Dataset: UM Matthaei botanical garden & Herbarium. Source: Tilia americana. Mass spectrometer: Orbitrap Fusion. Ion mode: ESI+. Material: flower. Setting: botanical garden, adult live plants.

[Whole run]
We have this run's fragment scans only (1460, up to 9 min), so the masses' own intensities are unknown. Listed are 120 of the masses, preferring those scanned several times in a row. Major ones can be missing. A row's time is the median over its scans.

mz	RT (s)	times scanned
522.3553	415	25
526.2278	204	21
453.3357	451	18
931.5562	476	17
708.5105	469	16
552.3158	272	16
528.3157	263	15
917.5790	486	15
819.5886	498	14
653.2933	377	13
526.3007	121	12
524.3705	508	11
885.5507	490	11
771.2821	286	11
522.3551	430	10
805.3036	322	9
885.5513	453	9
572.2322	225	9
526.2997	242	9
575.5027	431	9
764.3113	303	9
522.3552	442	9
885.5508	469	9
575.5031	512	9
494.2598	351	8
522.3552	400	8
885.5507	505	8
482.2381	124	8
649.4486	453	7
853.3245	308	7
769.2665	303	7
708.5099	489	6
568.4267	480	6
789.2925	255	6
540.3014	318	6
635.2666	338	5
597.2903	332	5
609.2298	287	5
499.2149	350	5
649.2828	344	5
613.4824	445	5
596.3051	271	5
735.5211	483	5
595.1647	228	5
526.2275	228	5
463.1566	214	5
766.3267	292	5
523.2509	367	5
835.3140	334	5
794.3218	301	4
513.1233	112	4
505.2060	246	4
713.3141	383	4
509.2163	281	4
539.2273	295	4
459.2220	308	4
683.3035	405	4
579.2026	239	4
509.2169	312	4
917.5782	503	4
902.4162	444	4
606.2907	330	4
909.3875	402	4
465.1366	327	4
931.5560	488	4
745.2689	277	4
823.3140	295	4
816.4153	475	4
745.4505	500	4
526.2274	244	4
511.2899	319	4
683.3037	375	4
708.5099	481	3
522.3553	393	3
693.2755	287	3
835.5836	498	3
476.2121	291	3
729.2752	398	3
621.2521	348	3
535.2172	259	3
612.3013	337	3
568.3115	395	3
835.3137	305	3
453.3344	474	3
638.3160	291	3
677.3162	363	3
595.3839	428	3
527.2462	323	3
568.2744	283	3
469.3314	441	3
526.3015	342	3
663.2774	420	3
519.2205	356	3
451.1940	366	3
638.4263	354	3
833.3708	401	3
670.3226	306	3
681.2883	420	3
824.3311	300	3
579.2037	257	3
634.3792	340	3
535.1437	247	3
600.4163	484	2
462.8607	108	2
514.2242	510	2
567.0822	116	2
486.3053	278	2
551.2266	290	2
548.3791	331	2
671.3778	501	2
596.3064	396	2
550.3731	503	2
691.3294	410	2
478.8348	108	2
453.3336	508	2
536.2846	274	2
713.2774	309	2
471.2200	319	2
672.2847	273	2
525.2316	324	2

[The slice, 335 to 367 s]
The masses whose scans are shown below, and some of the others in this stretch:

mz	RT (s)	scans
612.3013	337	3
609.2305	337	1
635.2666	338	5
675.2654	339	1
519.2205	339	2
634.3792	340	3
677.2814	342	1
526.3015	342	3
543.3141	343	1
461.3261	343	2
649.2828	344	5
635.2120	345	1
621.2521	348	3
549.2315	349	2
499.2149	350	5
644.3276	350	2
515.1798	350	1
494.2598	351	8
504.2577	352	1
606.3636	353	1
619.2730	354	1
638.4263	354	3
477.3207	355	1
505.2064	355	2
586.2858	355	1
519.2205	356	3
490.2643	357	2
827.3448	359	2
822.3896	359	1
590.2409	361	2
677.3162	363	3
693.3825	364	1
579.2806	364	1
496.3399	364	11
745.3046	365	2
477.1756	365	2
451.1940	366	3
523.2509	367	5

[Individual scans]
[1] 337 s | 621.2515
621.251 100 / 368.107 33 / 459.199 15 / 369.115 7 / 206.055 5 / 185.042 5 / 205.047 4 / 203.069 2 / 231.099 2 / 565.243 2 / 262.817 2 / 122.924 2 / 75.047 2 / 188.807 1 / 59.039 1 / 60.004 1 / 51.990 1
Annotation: Best ion formula, uncertain: C31H41O13+. A better scan would help confirm this.

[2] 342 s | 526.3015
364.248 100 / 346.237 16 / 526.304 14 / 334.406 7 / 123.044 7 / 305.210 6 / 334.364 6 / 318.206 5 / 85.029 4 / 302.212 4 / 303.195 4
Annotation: Ion C27H44NO9+, likely [M+H]+ of C27H43NO9; structure open.
Annotated peaks: 85.029 C4H5O2+ | 123.044 C7H7O2+ | 305.210 C19H29O3+ | 318.206 C19H28NO3+ | 346.237 C21H32NO3+ | 364.248 C21H34NO4+ | 526.304 C27H44NO9+ precursor

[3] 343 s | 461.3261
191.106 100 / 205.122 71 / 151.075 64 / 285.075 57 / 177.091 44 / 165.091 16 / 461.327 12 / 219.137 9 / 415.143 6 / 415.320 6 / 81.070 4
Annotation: The ion is C28H45O5+.
Annotated peaks: 81.070 C6H9+ | 151.075 C9H11O2+ | 165.091 C10H13O2+ | 177.091 C11H13O2+ | 191.106 C12H15O2+ | 205.122 C13H17O2+ | 219.137 C14H19O2+ | 415.320 C27H43O3+ (CH2O2 lost) | 461.327 C28H45O5+ precursor

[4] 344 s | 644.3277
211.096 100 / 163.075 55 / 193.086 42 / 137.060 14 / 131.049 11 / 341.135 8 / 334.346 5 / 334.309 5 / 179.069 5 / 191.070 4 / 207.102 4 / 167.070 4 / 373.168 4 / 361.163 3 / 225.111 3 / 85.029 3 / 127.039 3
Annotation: Ion C31H50NO13+, likely [M+NH4]+ of C31H46O13; structure open. A better scan would help confirm this.
Annotated peaks: 131.049 C9H7O+ | 137.060 C8H9O2+ | 163.075 C10H11O2+ | 167.070 C9H11O3+ | 191.070 C11H11O3+ | 193.086 C11H13O3+ | 207.102 C12H15O3+ | 211.096 C11H15O4+ | 334.309 C22H40NO+ | 334.346 C23H44N+

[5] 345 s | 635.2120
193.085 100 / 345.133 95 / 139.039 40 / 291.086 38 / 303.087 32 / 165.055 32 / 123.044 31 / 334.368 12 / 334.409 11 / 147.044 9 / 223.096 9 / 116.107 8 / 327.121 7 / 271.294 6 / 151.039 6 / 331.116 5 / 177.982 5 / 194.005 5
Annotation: Ion C34H35O12+, likely [M+H]+ of C34H34O12; structure open. Likely class: Flavonoids.
Annotated peaks: 123.044 C7H7O2+ | 139.039 C7H7O3+ | 147.044 C9H7O2+ | 151.039 C8H7O3+ | 165.055 C9H9O3+ | 193.085 C11H13O3+ | 223.096 C12H15O4+ | 291.086 C15H15O6+ | 303.087 C16H15O6+ | 345.133 C19H21O6+

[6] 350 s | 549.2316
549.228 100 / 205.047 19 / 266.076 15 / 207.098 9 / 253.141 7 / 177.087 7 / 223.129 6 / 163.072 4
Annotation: Best ion formula, uncertain: C26H38NaO11+. A better scan would help confirm this.
Structure candidates for C26H38O11 [M+Na]+, most likely first: C=CC(C)(O)CCC=C(C)C(=O)OCC1CCC2C(C=O)=COC(OC3OC(CO)C(O)C(O)C3O)C12 0.19 | CC(=CCO)CCC=C(C)C(=O)OC1CC(C)C2C(OC3OC(CO)C(O)C(O)C3O)OC=C(C=O)C12 0.05 | none of these 0.76
Annotated peaks: 205.047 C9H10NaO4+ | 253.141 C12H22NaO4+ | 266.076 C11H15NaO6+• | 549.228 C26H38NaO11+ precursor

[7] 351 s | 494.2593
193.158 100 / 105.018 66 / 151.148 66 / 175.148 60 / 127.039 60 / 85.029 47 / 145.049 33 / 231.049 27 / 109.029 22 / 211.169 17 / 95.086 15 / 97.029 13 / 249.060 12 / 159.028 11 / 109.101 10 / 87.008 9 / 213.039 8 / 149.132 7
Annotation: Ion C22H40NO11+, likely [M+NH4]+ of C22H36O11; structure open. Likely class: Fatty Acyls.
Annotated peaks: 85.029 C4H5O2+ | 87.008 C3H3O3+ | 95.086 C7H11+ | 97.029 C5H5O2+ | 105.018 C3H5O4+ | 109.029 C6H5O2+ | 109.101 C8H13+ | 127.039 C6H7O3+ | 145.049 C6H9O4+ | 149.132 C11H17+ | 151.148 C11H19+ | 159.028 C6H7O5+ | 175.148 C13H19+ | 193.158 C13H21O+ | 211.169 C13H23O2+ | 213.039 C9H9O6+ | 231.049 C9H11O7+ | 249.060 C9H13O8+

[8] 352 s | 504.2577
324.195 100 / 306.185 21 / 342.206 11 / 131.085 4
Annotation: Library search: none. Ranked ion formulas (unconfirmed): C27H38NO8+, score 0.32. Neutral losses: C6H10O5 to 342.206, C6H12O6 to 324.195.

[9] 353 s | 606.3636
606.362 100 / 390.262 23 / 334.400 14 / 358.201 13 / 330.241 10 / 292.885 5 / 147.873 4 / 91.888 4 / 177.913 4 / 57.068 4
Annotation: Best ion formula, uncertain: C33H52NO9+. This ion alone may not settle the call.
Annotated peaks: 358.201 C21H28NO4+ | 390.262 C23H36NO4+ | 606.362 C33H52NO9+ precursor

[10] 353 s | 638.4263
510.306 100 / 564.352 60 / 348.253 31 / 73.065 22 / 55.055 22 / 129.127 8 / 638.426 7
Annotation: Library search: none. Ranked ion formulas (unconfirmed): C35H60NO9+, score 0.76. Assuming C35H60NO9+: peaks explained: 564.352 C31H50NO8+, 510.306 C27H44NO8+, 348.253 C21H34NO3+, 129.127 C8H17O+, 73.065 C4H9O+, 55.055 C4H7+.

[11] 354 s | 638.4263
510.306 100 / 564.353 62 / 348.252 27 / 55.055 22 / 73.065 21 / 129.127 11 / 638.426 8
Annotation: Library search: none. Ranked ion formulas (unconfirmed): C35H60NO9+, score 0.81. Assuming C35H60NO9+: assigned product ions: 564.353 C31H50NO8+, 510.306 C27H44NO8+, 348.252 C21H34NO3+, 129.127 C8H17O+, 73.065 C4H9O+, 55.055 C4H7+.

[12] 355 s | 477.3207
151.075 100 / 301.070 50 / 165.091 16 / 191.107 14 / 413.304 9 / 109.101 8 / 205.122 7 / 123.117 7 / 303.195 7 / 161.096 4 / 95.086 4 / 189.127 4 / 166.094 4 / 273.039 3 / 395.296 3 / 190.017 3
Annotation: The ion is C28H45O6+.
Annotated peaks: 109.101 C8H13+ | 123.117 C9H15+ | 151.075 C9H11O2+ | 161.096 C11H13O+ | 165.091 C10H13O2+ | 191.107 C12H15O2+ | 205.122 C13H17O2+ | 303.195 C19H27O3+ | 413.304 C27H41O3+ (CH2O2 + H2O lost)

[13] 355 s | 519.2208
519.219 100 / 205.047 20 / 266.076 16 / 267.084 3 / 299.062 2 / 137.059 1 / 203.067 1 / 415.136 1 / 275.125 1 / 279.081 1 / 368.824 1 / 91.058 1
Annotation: Best ion formula, uncertain: C25H36NaO10+. This ion alone may not settle the call.
Annotated peaks: 137.059 C8H9O2+ | 203.067 C10H12NaO3+ | 205.047 C9H10NaO4+ | 266.076 C11H15NaO6+• | 267.084 C11H16NaO6+ | 415.136 C20H24NaO8+ | 519.219 C25H36NaO10+ precursor

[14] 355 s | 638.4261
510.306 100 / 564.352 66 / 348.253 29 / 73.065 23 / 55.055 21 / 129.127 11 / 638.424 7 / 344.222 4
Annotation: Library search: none. Ranked ion formulas (unconfirmed): C35H60NO9+, score 0.83. Assuming C35H60NO9+: assigned ions: 564.352 C31H50NO8+, 510.306 C27H44NO8+, 348.253 C21H34NO3+, 129.127 C8H17O+, 73.065 C4H9O+, 55.055 C4H7+.

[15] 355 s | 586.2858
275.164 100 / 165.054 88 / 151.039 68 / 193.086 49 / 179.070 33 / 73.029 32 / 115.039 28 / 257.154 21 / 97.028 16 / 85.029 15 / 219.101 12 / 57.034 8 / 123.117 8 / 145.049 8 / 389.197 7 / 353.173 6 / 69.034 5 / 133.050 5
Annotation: Ion C28H44NO12+, likely [M+NH4]+ of C28H40O12; structure open.
Annotated peaks: 57.034 C3H5O+ | 69.034 C4H5O+ | 73.029 C3H5O2+ | 85.029 C4H5O2+ | 97.028 C5H5O2+ | 115.039 C5H7O3+ | 123.117 C9H15+ | 133.050 C5H9O4+ | 145.049 C6H9O4+ | 151.039 C8H7O3+ | 165.054 C9H9O3+ | 179.070 C10H11O3+ | 193.086 C11H13O3+ | 219.101 C13H15O3+ | 257.154 C17H21O2+ | 275.164 C17H23O3+ | 389.197 C22H29O6+

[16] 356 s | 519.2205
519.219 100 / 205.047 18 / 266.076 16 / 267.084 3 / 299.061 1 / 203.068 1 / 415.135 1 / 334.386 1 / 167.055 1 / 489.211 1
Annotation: Best ion formula, uncertain: C25H36NaO10+. A better scan would help confirm this.
Annotated peaks: 203.068 C10H12NaO3+ | 205.047 C9H10NaO4+ | 266.076 C11H15NaO6+• | 267.084 C11H16NaO6+ | 415.135 C20H24NaO8+ | 519.219 C25H36NaO10+ precursor

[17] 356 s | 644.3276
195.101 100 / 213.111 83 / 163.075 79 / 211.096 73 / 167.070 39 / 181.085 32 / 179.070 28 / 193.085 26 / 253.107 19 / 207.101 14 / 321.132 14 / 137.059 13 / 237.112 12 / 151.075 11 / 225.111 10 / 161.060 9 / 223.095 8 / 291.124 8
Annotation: Ion C31H50NO13+, likely [M+NH4]+ of C31H46O13; structure open.
Annotated peaks: 137.059 C8H9O2+ | 151.075 C9H11O2+ | 161.060 C10H9O2+ | 163.075 C10H11O2+ | 167.070 C9H11O3+ | 179.070 C10H11O3+ | 181.085 C10H13O3+ | 193.085 C11H13O3+ | 195.101 C11H15O3+ | 207.101 C12H15O3+ | 211.096 C11H15O4+ | 213.111 C11H17O4+ | 225.111 C12H17O4+ | 237.112 C13H17O4+ | 253.107 C13H17O5+ | 291.124 C16H19O5+

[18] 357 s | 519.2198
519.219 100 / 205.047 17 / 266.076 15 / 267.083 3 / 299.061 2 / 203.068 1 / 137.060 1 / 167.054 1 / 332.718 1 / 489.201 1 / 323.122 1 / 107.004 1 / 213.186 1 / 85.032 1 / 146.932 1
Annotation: Best ion formula, uncertain: C25H36NaO10+. A better scan would help confirm this.
Annotated peaks: 137.060 C8H9O2+ | 167.054 C5H11O6+ | 203.068 C10H12NaO3+ | 205.047 C9H10NaO4+ | 213.186 C13H25O2+ | 266.076 C11H15NaO6+• | 267.083 C11H16NaO6+ | 519.219 C25H36NaO10+ precursor

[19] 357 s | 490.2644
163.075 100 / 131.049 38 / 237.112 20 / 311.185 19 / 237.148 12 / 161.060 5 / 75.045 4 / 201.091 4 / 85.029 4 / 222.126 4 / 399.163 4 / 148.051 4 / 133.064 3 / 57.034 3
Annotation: Best ion formula, uncertain: C23H40NO10+.
Annotated peaks: 75.045 C3H7O2+ | 131.049 C9H7O+ | 161.060 C10H9O2+ | 163.075 C10H11O2+ | 237.112 C13H17O4+ | 237.148 C14H21O3+ | 311.185 C17H27O5+

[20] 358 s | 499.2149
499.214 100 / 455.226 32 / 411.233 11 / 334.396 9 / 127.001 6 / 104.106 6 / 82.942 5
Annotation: Elutes with scan 7, and together they fit one molecule, C22H36O11, as [M+NH4]+ there and [M+Na]+ here. The ion is then C22H36NaO11+.
Annotated peaks: 127.001 C3H4NaO4+ | 455.226 C21H36NaO9+ (CO2 lost) | 499.214 C22H36NaO11+ precursor

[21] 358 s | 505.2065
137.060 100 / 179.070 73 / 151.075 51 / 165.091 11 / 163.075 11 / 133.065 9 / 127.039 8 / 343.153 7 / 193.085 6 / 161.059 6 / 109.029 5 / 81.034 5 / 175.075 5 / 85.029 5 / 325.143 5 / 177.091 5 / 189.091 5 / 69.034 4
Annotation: The ion is C26H33O10+.
Annotated peaks: 69.034 C4H5O+ | 81.034 C5H5O+ | 85.029 C4H5O2+ | 109.029 C6H5O2+ | 127.039 C6H7O3+ | 133.065 C9H9O+ | 137.060 C8H9O2+ | 151.075 C9H11O2+ | 161.059 C10H9O2+ | 163.075 C10H11O2+ | 165.091 C10H13O2+ | 175.075 C11H11O2+ | 177.091 C11H13O2+ | 179.070 C10H11O3+ | 189.091 C12H13O2+ | 193.085 C11H13O3+ | 325.143 C20H21O4+ | 343.153 C20H23O5+

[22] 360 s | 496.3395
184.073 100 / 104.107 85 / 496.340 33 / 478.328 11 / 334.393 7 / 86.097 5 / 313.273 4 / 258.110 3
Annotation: Fragments are those of a lysophosphatidylcholine. Mass fits LPC 16:0, C24H50NO7P, as [M+H]+. Branching and the place of the chain on the backbone are not determined.
Annotated peaks: 86.097 C5H12N+ | 104.107 C5H14NO+ | 184.073 C5H15NO4P+ | 313.273 C19H37O3+ | 478.328 C24H49NO6P+ (H2O lost) | 496.340 C24H51NO7P+ precursor

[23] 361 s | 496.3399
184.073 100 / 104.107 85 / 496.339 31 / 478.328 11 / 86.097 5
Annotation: Fragments are those of a lysophosphatidylcholine. Mass fits LPC 16:0, C24H50NO7P, as [M+H]+.
Annotated peaks: 86.097 C5H12N+ | 104.107 C5H14NO+ | 184.073 C5H15NO4P+ | 478.328 C24H49NO6P+ (H2O lost) | 496.339 C24H51NO7P+ precursor

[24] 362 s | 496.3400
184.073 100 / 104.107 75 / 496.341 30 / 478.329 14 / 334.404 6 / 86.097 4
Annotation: Fragments are those of a lysophosphatidylcholine. Mass fits LPC 16:0, C24H50NO7P, as [M+H]+.
Annotated peaks: 86.097 C5H12N+ | 104.107 C5H14NO+ | 184.073 C5H15NO4P+ | 478.329 C24H49NO6P+ (H2O lost) | 496.341 C24H51NO7P+ precursor

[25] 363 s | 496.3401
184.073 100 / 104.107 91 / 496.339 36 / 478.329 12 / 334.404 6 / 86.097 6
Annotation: LPC 16:0, C24H50NO7P, [M+H]+; lysophosphatidylcholine by its class-specific fragments. Branching and the place of the chain on the backbone are not determined.
Annotated peaks: 86.097 C5H12N+ | 104.107 C5H14NO+ | 184.073 C5H15NO4P+ | 478.329 C24H49NO6P+ (H2O lost) | 496.339 C24H51NO7P+ precursor

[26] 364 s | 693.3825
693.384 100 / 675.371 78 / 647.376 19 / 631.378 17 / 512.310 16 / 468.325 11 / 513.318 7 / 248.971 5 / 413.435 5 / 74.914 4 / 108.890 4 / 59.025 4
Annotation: Ion C35H58NaO12+, likely [M+Na]+ of C35H58O12; structure open.
Annotated peaks: 512.310 C29H45NaO6+• | 513.318 C29H46NaO6+ | 647.376 C34H56NaO10+ (CH2O2 lost) | 675.371 C35H56NaO11+ (H2O lost) | 693.384 C35H58NaO12+ precursor

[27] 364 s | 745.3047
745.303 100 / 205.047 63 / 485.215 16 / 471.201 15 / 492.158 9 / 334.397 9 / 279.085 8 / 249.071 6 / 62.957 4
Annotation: Best ion formula, uncertain: C36H50NaO15+. A better scan would help confirm this.
Annotated peaks: 205.047 C9H10NaO4+ | 279.085 C12H16NaO6+ | 485.215 C25H34NaO8+ | 745.303 C36H50NaO15+ precursor

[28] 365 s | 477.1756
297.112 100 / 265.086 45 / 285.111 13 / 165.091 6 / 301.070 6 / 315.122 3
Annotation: The ion is C24H29O10+.
Annotated peaks: 165.091 C10H13O2+ | 265.086 C17H13O3+ | 285.111 C17H17O4+ | 297.112 C18H17O4+ | 301.070 C16H13O6+

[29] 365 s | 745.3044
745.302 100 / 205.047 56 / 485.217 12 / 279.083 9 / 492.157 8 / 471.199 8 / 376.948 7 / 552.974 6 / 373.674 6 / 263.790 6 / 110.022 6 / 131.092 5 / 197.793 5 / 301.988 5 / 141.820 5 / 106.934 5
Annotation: Best ion formula, uncertain: C36H50NaO15+. A better scan would help confirm this.
Annotated peaks: 205.047 C9H10NaO4+ | 279.083 C12H16NaO6+ | 471.199 C24H32NaO8+ | 745.302 C36H50NaO15+ precursor

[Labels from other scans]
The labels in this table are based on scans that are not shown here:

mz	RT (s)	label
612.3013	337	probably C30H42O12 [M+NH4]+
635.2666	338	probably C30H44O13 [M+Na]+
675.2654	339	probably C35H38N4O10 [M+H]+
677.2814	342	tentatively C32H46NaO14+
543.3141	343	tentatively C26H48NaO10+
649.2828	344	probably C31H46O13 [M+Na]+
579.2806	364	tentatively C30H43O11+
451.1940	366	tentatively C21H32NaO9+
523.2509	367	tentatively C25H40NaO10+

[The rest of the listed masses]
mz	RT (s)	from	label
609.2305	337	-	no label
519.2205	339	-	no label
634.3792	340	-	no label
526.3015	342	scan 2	probably C27H43NO9 [M+H]+
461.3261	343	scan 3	C28H45O5+
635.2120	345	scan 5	probably C34H34O12 [M+H]+
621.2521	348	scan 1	tentatively C31H41O13+
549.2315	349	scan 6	tentatively C26H38NaO11+
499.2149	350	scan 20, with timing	probably [M+Na]+ of the molecule that gives 494.2598 (C22H36O11)
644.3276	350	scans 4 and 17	probably C31H46O13 [M+NH4]+
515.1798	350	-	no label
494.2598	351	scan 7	probably C22H36O11 [M+NH4]+
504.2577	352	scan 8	no label
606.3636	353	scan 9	tentatively C33H52NO9+
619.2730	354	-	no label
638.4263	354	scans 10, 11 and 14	no label
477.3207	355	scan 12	C28H45O6+
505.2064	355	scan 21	C26H33O10+
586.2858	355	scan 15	probably C28H40O12 [M+NH4]+
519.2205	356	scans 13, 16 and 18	tentatively C25H36NaO10+
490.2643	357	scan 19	tentatively C23H40NO10+
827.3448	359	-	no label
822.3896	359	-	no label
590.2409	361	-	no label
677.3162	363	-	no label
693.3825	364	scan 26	probably C35H58O12 [M+Na]+
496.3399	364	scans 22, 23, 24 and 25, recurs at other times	LPC 16:0, C24H50NO7P [M+H]+ (perhaps background, or a peak's tail)
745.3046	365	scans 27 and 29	tentatively C36H50NaO15+
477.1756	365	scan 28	C24H29O10+

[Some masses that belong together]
- At 351 s, 2 masses probably come from one molecule, C22H36O11: 494.2598 [M+NH4]+ and 499.2149 [M+Na]+.